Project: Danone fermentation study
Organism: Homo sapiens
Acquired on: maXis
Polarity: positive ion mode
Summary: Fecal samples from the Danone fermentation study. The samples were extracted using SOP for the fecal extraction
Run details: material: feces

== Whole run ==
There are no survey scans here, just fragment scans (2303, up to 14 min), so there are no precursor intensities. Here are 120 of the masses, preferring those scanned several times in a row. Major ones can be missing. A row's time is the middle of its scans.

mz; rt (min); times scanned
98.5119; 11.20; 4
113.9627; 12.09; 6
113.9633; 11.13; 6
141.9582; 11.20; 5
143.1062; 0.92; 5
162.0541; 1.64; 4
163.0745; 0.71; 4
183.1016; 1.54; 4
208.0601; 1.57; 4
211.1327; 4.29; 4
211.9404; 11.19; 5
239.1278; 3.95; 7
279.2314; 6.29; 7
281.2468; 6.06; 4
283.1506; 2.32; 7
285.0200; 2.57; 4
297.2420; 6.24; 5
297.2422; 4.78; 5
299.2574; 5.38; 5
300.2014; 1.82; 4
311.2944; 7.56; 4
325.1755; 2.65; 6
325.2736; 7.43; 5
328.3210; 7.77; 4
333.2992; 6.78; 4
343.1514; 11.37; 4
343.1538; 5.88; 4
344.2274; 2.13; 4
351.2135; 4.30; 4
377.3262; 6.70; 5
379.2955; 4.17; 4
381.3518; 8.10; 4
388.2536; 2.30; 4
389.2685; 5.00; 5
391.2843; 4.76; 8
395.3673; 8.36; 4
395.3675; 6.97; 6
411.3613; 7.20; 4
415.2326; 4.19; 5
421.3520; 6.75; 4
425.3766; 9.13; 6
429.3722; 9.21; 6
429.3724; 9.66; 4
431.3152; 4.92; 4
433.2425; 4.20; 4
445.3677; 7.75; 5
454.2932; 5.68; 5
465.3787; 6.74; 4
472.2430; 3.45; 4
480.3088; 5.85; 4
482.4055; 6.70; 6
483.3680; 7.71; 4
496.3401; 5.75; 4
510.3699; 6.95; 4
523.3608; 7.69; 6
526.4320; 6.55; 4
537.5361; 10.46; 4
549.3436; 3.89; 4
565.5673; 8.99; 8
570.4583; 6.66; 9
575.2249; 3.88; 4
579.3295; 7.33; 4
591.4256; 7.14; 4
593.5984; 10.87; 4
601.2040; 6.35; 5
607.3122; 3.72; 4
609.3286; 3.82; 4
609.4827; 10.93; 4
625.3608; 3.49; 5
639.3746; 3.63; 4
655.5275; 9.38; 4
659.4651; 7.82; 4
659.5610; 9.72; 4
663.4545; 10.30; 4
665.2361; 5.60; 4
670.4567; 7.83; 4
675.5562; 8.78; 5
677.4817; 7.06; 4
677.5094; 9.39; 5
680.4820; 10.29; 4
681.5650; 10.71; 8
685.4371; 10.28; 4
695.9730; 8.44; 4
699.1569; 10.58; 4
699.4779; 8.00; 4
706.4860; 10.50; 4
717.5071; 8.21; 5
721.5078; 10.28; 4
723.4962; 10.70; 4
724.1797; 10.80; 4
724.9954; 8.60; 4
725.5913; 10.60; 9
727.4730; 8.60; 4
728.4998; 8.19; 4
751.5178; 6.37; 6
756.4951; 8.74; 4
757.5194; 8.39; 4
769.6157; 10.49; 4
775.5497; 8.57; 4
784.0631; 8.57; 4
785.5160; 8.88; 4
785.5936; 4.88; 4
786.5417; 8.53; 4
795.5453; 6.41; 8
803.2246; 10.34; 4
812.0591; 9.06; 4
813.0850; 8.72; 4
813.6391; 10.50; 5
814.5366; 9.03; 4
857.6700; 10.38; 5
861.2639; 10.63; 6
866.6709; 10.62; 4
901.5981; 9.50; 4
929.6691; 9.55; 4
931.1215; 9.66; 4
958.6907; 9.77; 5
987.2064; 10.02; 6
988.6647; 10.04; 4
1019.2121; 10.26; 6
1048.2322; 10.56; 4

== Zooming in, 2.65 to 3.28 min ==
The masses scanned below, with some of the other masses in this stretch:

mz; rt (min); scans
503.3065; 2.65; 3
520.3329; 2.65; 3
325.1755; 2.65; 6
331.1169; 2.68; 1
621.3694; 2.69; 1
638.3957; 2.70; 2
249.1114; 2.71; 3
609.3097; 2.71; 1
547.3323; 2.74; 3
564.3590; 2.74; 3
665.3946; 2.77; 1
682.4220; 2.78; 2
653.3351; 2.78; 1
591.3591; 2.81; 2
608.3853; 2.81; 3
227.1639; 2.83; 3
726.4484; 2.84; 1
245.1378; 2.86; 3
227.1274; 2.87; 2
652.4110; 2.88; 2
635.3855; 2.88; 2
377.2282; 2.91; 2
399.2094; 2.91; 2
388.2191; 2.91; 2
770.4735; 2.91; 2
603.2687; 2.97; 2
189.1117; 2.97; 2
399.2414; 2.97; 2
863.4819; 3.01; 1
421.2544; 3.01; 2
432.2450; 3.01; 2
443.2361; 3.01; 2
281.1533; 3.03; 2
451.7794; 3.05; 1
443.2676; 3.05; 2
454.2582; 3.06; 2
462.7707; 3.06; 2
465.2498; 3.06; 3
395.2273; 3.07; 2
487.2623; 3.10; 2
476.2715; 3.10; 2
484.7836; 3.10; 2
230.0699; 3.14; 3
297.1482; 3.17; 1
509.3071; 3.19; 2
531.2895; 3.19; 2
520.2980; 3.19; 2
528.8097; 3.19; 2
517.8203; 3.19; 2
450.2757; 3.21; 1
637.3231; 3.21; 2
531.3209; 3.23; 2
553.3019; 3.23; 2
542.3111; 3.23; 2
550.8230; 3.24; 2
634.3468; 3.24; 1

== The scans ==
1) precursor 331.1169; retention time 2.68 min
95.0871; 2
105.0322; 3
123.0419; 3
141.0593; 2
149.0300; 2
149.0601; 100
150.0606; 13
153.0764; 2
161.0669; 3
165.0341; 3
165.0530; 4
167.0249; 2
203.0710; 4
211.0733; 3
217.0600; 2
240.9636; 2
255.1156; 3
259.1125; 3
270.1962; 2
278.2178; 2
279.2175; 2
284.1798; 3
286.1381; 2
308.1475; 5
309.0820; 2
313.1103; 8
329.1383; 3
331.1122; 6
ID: Ion C18H19O6+, likely [M+H]+ of C18H18O6; structure open. (p = 0.84).
Peak formulas, by exact mass:
149.0601: C9H9O2+

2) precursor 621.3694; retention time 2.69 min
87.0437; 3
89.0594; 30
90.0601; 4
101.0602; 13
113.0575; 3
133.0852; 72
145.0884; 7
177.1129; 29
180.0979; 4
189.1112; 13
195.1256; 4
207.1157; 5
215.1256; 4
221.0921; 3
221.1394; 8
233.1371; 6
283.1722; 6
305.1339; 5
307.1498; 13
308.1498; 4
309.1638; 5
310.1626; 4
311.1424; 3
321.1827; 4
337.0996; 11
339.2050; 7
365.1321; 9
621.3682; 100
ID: Ion formula probably C27H57O15+. (p = 0.58).
Peak formulas, by exact mass:
87.0437: C4H7O2+
89.0594: C4H9O2+
101.0602: C5H9O2+
133.0852: C6H13O3+
189.1112: C9H17O4+
207.1157: C16H15+
215.1256: C11H19O4+
233.1371: C11H21O5+
283.1722: C12H27O7+
309.1638: C24H21+
311.1424: C23H19O+
321.1827: C22H25O2+
621.3682: C27H57O15+ precursor
Candidates for C27H56O15 [M+H]+, with the chance of each:
OCCOCCOCCOCCOCCOCCOCCOCCOCCOCCOCCOCOCCOCCO (0.21)
COC(O)COCCOCCOCCOCCOCCOCCOCCOCCOCCOCCOCCOCCO (0.05)
other (0.74)

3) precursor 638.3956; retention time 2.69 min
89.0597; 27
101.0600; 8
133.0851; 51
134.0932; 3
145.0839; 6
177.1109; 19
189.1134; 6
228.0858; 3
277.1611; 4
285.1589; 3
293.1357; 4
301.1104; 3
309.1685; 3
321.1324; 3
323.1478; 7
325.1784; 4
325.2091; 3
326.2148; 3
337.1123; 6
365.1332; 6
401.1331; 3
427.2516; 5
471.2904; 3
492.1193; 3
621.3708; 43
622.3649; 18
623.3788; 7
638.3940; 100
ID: Ion formula probably C27H60NO15+. (p = 0.78). Class: Glycerolipids.
Peak formulas, by exact mass:
89.0597: C4H9O2+
101.0600: C5H9O2+
133.0851: C6H13O3+
177.1109: C8H17O4+
189.1134: C12H15NO+•
228.0858: C10H14NO5+
293.1357: C16H21O5+
301.1104: C10H21O10+
309.1685: C17H25O5+
321.1324: C17H21O6+
323.1478: C17H23O6+
325.1784: C21H25O3+
326.2148: C14H32NO7+
337.1123: C13H21O10+
621.3708: C27H57O15+ (NH3 lost)
622.3649: C26H56NO15+ (CH4 lost)
638.3940: C27H60NO15+ precursor

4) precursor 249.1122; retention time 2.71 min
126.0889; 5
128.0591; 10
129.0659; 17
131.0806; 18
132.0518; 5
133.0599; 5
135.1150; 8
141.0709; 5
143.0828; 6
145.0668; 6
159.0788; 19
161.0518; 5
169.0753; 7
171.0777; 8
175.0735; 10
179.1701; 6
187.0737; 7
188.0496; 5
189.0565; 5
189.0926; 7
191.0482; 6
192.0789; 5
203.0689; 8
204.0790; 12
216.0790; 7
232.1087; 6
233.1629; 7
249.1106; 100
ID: The ion is C14H17O4+.

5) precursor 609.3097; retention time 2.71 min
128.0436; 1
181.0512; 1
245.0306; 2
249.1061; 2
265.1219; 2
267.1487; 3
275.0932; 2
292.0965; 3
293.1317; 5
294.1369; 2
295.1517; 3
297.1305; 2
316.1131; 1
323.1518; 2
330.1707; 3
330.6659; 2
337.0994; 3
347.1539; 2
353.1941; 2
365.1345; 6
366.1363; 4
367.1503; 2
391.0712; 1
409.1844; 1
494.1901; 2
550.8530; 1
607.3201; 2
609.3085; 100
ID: The ion is C26H50NaO14+. Another ion of the same compound would help confirm this.

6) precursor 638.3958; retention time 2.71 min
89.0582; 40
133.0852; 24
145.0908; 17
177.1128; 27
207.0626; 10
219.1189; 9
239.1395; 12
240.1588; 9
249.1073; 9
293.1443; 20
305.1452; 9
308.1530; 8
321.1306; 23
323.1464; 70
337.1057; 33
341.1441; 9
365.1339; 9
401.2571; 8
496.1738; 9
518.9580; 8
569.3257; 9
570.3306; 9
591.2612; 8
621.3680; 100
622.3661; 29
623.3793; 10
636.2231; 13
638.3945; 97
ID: Ion formula probably C27H60NO15+. (p = 0.77). Class: Glycerolipids. This scan alone may not settle the call.
Peak formulas, by exact mass:
133.0852: C6H13O3+
177.1128: C8H17O4+
240.1588: C13H22NO3+
321.1306: C17H21O6+
323.1464: C17H23O6+
341.1441: C13H25O10+
621.3680: C27H57O15+ (NH3 lost)
622.3661: C26H56NO15+ (CH4 lost)
638.3945: C27H60NO15+ precursor

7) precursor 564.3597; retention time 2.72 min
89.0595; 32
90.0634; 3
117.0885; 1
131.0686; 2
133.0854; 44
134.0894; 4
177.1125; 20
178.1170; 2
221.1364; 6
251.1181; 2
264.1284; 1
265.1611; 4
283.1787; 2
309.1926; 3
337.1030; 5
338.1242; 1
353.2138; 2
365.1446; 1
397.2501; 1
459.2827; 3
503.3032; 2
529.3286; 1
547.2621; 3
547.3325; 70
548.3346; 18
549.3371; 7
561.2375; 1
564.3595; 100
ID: Tentative: dodecaethylene glycol (C24H50O13, [M+NH4]+), OCCOCCOCCOCCOCCOCCOCCOCCOCCOCCOCCOCCO, or a close isomer.
Peak formulas, by exact mass:
89.0595: C4H9O2+
133.0854: C6H13O3+
177.1125: C8H17O4+
221.1364: C10H21O5+
503.3032: C22H47O12+ (C2H7NO lost)
547.3325: C24H51O13+ (NH3 lost)
564.3595: C24H54NO13+ precursor

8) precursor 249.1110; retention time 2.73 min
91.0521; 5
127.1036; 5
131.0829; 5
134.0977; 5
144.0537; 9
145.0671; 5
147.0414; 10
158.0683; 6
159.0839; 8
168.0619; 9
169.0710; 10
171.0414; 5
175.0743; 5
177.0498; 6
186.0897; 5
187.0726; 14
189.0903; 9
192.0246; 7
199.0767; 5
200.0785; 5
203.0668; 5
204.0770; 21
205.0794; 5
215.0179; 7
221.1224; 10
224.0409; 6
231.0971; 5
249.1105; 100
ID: Neutral losses: C2H4O2 to 189.0903.

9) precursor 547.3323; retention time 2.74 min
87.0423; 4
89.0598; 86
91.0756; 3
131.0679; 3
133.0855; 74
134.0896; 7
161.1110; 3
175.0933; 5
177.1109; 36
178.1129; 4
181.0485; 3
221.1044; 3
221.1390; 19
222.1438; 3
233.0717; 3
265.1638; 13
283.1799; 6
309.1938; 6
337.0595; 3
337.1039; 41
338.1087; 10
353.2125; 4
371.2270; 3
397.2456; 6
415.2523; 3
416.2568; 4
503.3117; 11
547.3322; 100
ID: Elutes with scan 7, and the two masses fit one molecule, C24H50O13, as [M+NH4]+ there and [M+H]+ here. [M+H]+ of C24H50O13; best candidate, uncertain: dodecaethylene glycol, OCCOCCOCCOCCOCCOCCOCCOCCOCCOCCOCCOCCO. (p = 0.66). Class: Organooxygen compounds. This scan alone may not settle the call.
Peak formulas, by exact mass:
89.0598: C4H9O2+
133.0855: C6H13O3+
177.1109: C8H17O4+
221.1390: C10H21O5+
265.1638: C12H25O6+
547.3322: C24H51O13+ precursor
Candidates for C24H50O13 [M+H]+, with the chance of each:
dodecaethylene glycol, OCCOCCOCCOCCOCCOCCOCCOCCOCCOCCOCCOCCO (0.66)
OCCOCCOCCOCCOCCOCCCCOCCOCCOCCOCCOCCOO (0.10)
COC(COCCOCCOCCOCCOCCOCCOCCOCCOCCOCCO)OC (0.04)
other (0.20)

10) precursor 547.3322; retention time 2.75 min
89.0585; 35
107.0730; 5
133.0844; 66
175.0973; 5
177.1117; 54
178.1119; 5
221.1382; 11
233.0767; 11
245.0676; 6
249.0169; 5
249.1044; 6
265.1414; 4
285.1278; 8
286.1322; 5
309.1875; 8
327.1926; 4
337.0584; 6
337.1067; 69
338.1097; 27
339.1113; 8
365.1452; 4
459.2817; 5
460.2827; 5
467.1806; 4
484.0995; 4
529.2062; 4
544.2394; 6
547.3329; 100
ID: Elutes with scan 7, and together they fit one molecule, C24H50O13, as [M+NH4]+ there and [M+H]+ here. That would make the ion C24H51O13+.
Peak formulas, by exact mass:
89.0585: C4H9O2+
133.0844: C6H13O3+
177.1117: C8H17O4+
221.1382: C10H21O5+
265.1414: C15H21O4+
309.1875: C14H29O7+
459.2817: C20H43O11+ (C4H8O2 lost)
547.3329: C24H51O13+ precursor

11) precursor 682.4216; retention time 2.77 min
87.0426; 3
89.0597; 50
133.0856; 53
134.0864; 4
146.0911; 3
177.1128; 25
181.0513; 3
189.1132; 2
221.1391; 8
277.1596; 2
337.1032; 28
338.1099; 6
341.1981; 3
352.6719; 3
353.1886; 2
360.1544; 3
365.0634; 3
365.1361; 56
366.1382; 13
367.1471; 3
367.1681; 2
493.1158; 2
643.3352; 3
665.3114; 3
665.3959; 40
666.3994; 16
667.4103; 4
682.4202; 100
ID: Ion C29H64NO16+, likely [M+NH4]+ of C29H60O16; structure open. This scan alone may not settle the call. (p = 0.71).
Peak formulas, by exact mass:
87.0426: C4H7O2+
89.0597: C4H9O2+
133.0856: C6H13O3+
177.1128: C8H17O4+
221.1391: C10H21O5+
277.1596: C20H21O+
353.1886: C26H25O+
665.3959: C29H61O16+ (NH3 lost)
682.4202: C29H64NO16+ precursor

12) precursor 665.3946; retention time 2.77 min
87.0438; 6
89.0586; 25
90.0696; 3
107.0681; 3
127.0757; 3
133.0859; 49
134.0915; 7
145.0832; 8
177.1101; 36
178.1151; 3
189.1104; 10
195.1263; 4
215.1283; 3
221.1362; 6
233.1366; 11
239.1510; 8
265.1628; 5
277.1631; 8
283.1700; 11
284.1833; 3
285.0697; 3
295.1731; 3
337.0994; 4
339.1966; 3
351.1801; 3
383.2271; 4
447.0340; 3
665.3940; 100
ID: Comes out with scan 11, and together they fit one molecule, C29H60O16, as [M+NH4]+ there and [M+H]+ here. That would make the ion C29H61O16+.
Peak formulas, by exact mass:
87.0438: C4H7O2+
89.0586: C4H9O2+
127.0757: C7H11O2+
133.0859: C6H13O3+
189.1104: C9H17O4+
215.1283: C11H19O4+
221.1362: C10H21O5+
233.1366: C11H21O5+
265.1628: C12H25O6+
277.1631: C13H25O6+
283.1700: C19H23O2+
295.1731: C13H27O7+
339.1966: C22H27O3+
351.1801: C19H27O6+
383.2271: C17H35O9+
665.3940: C29H61O16+ precursor

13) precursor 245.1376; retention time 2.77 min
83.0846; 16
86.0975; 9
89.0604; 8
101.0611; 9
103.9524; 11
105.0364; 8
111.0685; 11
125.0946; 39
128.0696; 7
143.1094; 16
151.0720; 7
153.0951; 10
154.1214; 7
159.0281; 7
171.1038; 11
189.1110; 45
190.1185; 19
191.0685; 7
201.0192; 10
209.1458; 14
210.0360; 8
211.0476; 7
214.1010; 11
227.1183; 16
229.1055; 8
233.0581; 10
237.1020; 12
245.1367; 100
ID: Neutral losses: C6H10O5 to 83.0846. Low-mass fragments fit 89.0604 C4H9O2+, 83.0846 C6H11+.

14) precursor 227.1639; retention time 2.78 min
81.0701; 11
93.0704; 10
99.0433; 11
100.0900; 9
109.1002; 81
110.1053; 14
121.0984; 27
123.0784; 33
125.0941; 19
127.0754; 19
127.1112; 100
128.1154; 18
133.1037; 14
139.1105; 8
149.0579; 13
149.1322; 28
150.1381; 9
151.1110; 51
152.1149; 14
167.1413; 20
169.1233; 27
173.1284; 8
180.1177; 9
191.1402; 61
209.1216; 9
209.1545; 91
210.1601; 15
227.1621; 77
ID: Ion C13H23O3+, likely [M+H]+ of C13H22O3; structure open.

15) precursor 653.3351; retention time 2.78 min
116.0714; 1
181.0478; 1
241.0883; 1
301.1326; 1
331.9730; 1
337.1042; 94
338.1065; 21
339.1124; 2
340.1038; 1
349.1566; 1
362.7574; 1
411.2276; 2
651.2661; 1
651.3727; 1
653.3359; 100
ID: Ion formula probably C28H54NaO15+. Another ion of the same compound would help confirm this. (p = 0.73)

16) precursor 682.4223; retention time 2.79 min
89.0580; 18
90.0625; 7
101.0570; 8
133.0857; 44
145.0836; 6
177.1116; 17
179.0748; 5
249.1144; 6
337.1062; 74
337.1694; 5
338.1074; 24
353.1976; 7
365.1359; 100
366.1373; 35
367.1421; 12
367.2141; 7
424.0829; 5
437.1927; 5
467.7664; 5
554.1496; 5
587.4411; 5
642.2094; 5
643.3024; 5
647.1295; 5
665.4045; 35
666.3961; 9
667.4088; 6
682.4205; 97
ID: Ion formula probably C29H64NO16+. This scan alone may not settle the call.

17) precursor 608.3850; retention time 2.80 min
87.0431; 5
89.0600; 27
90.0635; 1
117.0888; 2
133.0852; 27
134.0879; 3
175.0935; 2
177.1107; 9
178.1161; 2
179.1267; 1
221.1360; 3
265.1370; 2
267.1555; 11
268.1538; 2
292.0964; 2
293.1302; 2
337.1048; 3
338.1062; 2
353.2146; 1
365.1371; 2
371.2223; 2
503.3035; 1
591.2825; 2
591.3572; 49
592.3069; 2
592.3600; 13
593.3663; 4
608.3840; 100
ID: [M+NH4]+ of C26H54O14, probably HO-PEG13-OH, OCCOCCOCCOCCOCCOCCOCCOCCOCCOCCOCCOCCOCCO. (p = 0.83). Class: Organooxygen compounds.
Peak formulas, by exact mass:
87.0431: C4H7O2+
89.0600: C4H9O2+ (piece *CCOCCO)
133.0852: C6H13O3+ (piece *CCOCCOCCO)
177.1107: C8H17O4+ (piece *CCOCCOCCOCCO)
221.1360: C10H21O5+ (piece *CCOCCOCCOCCOCCO)
591.3572: C26H55O14+ (NH3 lost)
608.3840: C26H58NO14+ precursor
Candidates for C26H54O14 [M+NH4]+, with the chance of each:
HO-PEG13-OH, OCCOCCOCCOCCOCCOCCOCCOCCOCCOCCOCCOCCOCCO (0.83)
other (0.17)

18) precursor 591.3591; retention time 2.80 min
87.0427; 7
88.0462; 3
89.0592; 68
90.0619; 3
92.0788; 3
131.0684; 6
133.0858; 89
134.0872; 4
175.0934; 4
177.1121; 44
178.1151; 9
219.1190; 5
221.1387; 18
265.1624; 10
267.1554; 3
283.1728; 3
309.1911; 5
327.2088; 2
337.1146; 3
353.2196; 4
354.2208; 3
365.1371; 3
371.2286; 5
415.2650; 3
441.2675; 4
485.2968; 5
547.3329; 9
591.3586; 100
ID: Comes out with scan 17, and together they fit one molecule, C26H54O14, as [M+NH4]+ there and [M+H]+ here. Tentative: HO-PEG13-OH (C26H54O14, [M+H]+), OCCOCCOCCOCCOCCOCCOCCOCCOCCOCCOCCOCCOCCO, or a close isomer.
Peak formulas, by exact mass:
87.0427: C4H7O2+
89.0592: C4H9O2+
133.0858: C6H13O3+
177.1121: C8H17O4+
221.1387: C10H21O5+
265.1624: C12H25O6+
591.3586: C26H55O14+ precursor

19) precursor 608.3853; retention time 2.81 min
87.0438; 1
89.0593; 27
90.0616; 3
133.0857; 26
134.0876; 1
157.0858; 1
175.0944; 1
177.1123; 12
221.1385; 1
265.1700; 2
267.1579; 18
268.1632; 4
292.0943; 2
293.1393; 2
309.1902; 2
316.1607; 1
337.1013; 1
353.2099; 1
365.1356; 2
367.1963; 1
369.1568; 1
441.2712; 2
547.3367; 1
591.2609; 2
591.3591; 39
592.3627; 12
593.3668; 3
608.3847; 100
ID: [M+NH4]+ of C26H54O14; best candidate, uncertain: HO-PEG13-OH, OCCOCCOCCOCCOCCOCCOCCOCCOCCOCCOCCOCCOCCO. (p = 0.70).
Peak formulas, by exact mass:
89.0593: C4H9O2+
133.0857: C6H13O3+
177.1123: C8H17O4+
267.1579: C15H23O4+
309.1902: C14H29O7+
591.3591: C26H55O14+ (NH3 lost)
608.3847: C26H58NO14+ precursor
Candidates for C26H54O14 [M+NH4]+, with the chance of each:
HO-PEG13-OH, OCCOCCOCCOCCOCCOCCOCCOCCOCCOCCOCCOCCOCCO (0.70)
other (0.30)

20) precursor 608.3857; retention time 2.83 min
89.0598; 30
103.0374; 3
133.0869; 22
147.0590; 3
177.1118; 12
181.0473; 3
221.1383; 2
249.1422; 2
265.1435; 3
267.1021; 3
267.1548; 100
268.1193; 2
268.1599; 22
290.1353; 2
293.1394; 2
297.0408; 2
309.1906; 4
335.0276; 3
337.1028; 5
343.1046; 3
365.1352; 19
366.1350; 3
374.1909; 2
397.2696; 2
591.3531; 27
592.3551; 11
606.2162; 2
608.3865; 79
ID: Ion formula probably C26H58NO14+. This scan alone may not settle the call.

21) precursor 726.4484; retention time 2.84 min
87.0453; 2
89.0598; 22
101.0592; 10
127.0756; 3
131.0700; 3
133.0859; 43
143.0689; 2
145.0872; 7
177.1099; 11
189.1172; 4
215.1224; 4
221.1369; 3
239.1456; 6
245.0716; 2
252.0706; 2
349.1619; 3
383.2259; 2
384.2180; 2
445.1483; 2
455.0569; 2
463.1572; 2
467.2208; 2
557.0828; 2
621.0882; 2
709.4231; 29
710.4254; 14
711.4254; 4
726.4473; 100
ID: Ion C31H68NO17+, likely [M+NH4]+ of C31H64O17; structure open. (p = 0.78).
Peak formulas, by exact mass:
89.0598: C4H9O2+
101.0592: C5H9O2+
127.0756: C7H11O2+
131.0700: C6H11O3+
133.0859: C6H13O3+
143.0689: C7H11O3+
221.1369: C10H21O5+
252.0706: C8H14NO8+
349.1619: C19H25O6+
383.2259: C17H35O9+
384.2180: C23H30NO4+
709.4231: C31H65O17+ (NH3 lost)
726.4473: C31H68NO17+ precursor
Candidates for C31H64O17 [M+NH4]+, with the chance of each:
OCCOCCOCCOCCOCCOCCOCCOCC(O)COCCOCCOCCOCCOCCOCCOCCO (in silico) (0.10)
other (0.90)

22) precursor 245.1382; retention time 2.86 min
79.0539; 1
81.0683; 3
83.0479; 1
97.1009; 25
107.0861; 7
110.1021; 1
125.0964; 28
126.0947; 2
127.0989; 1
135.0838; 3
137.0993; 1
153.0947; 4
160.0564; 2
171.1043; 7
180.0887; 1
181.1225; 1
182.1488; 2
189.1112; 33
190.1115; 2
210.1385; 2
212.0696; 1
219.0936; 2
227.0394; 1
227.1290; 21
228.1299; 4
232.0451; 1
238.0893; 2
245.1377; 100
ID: The ion is C12H21O5+. This scan alone may not settle the call. (p = 0.94).
Peak formulas, by exact mass:
97.1009: C7H13+
107.0861: C8H11+
125.0964: C8H13O+
189.1112: C9H17O4+ (C3H4O lost)
245.1377: C12H21O5+ precursor

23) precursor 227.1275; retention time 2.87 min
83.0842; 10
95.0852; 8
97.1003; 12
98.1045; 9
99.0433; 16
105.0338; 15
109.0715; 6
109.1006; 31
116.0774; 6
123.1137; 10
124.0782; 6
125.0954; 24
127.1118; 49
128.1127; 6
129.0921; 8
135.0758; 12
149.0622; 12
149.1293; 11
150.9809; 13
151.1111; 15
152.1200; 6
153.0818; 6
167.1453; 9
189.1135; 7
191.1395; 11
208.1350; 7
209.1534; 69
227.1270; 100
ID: Ion formula probably C12H19O4+. (p = 0.68).
Peak formulas, by exact mass:
83.0842: C6H11+
95.0852: C7H11+
97.1003: C7H13+
99.0433: C5H7O2+
105.0338: C7H5O+
109.1006: C8H13+
125.0954: C8H13O+
127.1118: C8H15O+
151.1111: C10H15O+ (C2H4O3 lost)
227.1270: C12H19O4+ precursor
Candidates for C12H18O4 [M+H]+, with the chance of each:
C=CC1(C)OC(=O)C(C)(C)C1C(=O)OCC (0.05)
CCOC(=O)C12CCCC1C(C)(C)OC2=O (0.03)
ethyl 2-oxo-2-(3,3,5-trimethyl-2-oxocyclopentyl)acetate, CCOC(=O)C(=O)C1C(=O)C(C)(C)CC1C (0.03)
other (0.89)

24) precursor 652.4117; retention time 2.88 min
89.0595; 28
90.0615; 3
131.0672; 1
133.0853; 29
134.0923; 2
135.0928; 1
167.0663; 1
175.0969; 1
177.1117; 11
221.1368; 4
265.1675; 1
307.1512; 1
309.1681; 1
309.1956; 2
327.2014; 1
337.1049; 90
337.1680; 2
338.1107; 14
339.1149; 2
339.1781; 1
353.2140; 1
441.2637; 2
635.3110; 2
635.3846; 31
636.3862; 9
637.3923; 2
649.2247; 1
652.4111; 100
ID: The ion is C28H62NO15+.

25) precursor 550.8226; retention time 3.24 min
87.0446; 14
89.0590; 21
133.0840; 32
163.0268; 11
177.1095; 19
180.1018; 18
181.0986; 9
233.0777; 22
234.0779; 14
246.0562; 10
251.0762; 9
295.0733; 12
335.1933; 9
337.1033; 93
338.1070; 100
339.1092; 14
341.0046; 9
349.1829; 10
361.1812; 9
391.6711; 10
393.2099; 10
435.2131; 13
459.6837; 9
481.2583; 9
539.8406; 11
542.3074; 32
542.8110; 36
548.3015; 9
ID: Low-mass fragments fit 89.0590 C4H9O2+, 87.0446 C4H7O2+.

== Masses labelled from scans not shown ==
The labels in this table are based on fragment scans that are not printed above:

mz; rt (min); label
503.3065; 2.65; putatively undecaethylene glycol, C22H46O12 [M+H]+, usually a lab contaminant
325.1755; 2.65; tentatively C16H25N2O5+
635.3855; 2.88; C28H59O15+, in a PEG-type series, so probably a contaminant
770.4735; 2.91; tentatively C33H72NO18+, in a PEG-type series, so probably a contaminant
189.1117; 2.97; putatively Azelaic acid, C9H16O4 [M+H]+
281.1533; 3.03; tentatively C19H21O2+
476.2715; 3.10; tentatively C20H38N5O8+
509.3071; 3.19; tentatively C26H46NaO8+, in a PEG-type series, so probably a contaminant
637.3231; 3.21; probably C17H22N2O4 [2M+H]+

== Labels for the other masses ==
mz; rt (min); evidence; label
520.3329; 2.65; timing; probably [M+NH4]+ of the molecule that gives 503.3065 (putatively undecaethylene glycol), usually a lab contaminant
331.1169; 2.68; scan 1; probably C18H18O6 [M+H]+
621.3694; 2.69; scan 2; tentatively C27H57O15+
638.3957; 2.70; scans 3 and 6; tentatively C27H60NO15+, in a PEG-type series, so probably a contaminant
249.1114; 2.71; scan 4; probably C14H17O4+
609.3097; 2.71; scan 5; probably C26H50NaO14+, in a PEG-type series, so probably a contaminant
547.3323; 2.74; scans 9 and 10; tentatively dodecaethylene glycol, C24H50O13 [M+H]+, usually a lab contaminant
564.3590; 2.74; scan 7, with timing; probably [M+NH4]+ of the molecule that gives 547.3323 (tentatively dodecaethylene glycol), usually a lab contaminant
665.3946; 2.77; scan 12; probably C29H60O16 [M+H]+
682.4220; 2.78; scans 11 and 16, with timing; probably [M+NH4]+ of the molecule that gives 665.3946 (C29H60O16)
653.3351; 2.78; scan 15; tentatively C28H54NaO15+, in a PEG-type series, so probably a contaminant
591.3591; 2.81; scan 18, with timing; probably [M+H]+ of the molecule that gives 608.3853 (likely HO-PEG13-OH), usually a lab contaminant
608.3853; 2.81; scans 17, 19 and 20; likely HO-PEG13-OH, C26H54O14 [M+NH4]+, usually a lab contaminant
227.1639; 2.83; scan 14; probably C13H22O3 [M+H]+
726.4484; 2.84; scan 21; probably C31H64O17 [M+NH4]+, in a PEG-type series, so probably a contaminant
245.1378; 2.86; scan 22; probably C12H21O5+
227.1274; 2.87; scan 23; tentatively C12H19O4+
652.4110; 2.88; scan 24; probably C28H62NO15+, in a PEG-type series, so probably a contaminant
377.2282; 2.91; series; likely an ethoxylated polymer, in a series with steps of C2H4O
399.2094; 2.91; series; likely an ethoxylated polymer, in a series with steps of C2H4O
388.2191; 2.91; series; likely an ethoxylated polymer, in a series with steps of C2H4O
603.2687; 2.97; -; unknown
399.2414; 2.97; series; likely an ethoxylated polymer, in a series with steps of C2H4O
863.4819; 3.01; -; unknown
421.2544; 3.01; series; likely an ethoxylated polymer, in a series with steps of C2H4O
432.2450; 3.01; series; likely an ethoxylated polymer, in a series with steps of C2H4O
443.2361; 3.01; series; likely an ethoxylated polymer, in a series with steps of C2H4O
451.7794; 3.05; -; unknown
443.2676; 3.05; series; likely an ethoxylated polymer, in a series with steps of C2H4O
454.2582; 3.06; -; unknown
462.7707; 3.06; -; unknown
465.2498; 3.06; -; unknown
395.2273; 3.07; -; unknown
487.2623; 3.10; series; likely an ethoxylated polymer, in a series with steps of C2H4O
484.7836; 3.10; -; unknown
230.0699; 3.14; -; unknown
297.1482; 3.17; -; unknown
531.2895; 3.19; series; likely an ethoxylated polymer, in a series with steps of C2H4O
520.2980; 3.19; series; likely an ethoxylated polymer, in a series with steps of C2H4O
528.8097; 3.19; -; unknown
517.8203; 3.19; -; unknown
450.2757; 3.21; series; likely an ethoxylated polymer, in a series with steps of C2H4O
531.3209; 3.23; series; likely an ethoxylated polymer, in a series with steps of C2H4O
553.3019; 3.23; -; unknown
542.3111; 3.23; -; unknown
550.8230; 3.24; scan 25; unknown
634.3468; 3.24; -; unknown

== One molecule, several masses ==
- At 2.65 min, 2 masses probably come from one molecule, putatively undecaethylene glycol (C22H46O12), usually a lab contaminant: 503.3065 [M+H]+ and 520.3329 [M+NH4]+.
- At 2.74 min, 2 masses probably come from one molecule, tentatively dodecaethylene glycol (C24H50O13), usually a lab contaminant: 547.3323 [M+H]+ and 564.3590 [M+NH4]+.
- At 2.77 min, 2 masses probably come from one molecule, C29H60O16: 665.3946 [M+H]+ and 682.4220 [M+NH4]+.
- At 2.81 min, 2 masses probably come from one molecule, likely HO-PEG13-OH (C26H54O14), usually a lab contaminant: 608.3853 [M+NH4]+ and 591.3591 [M+H]+.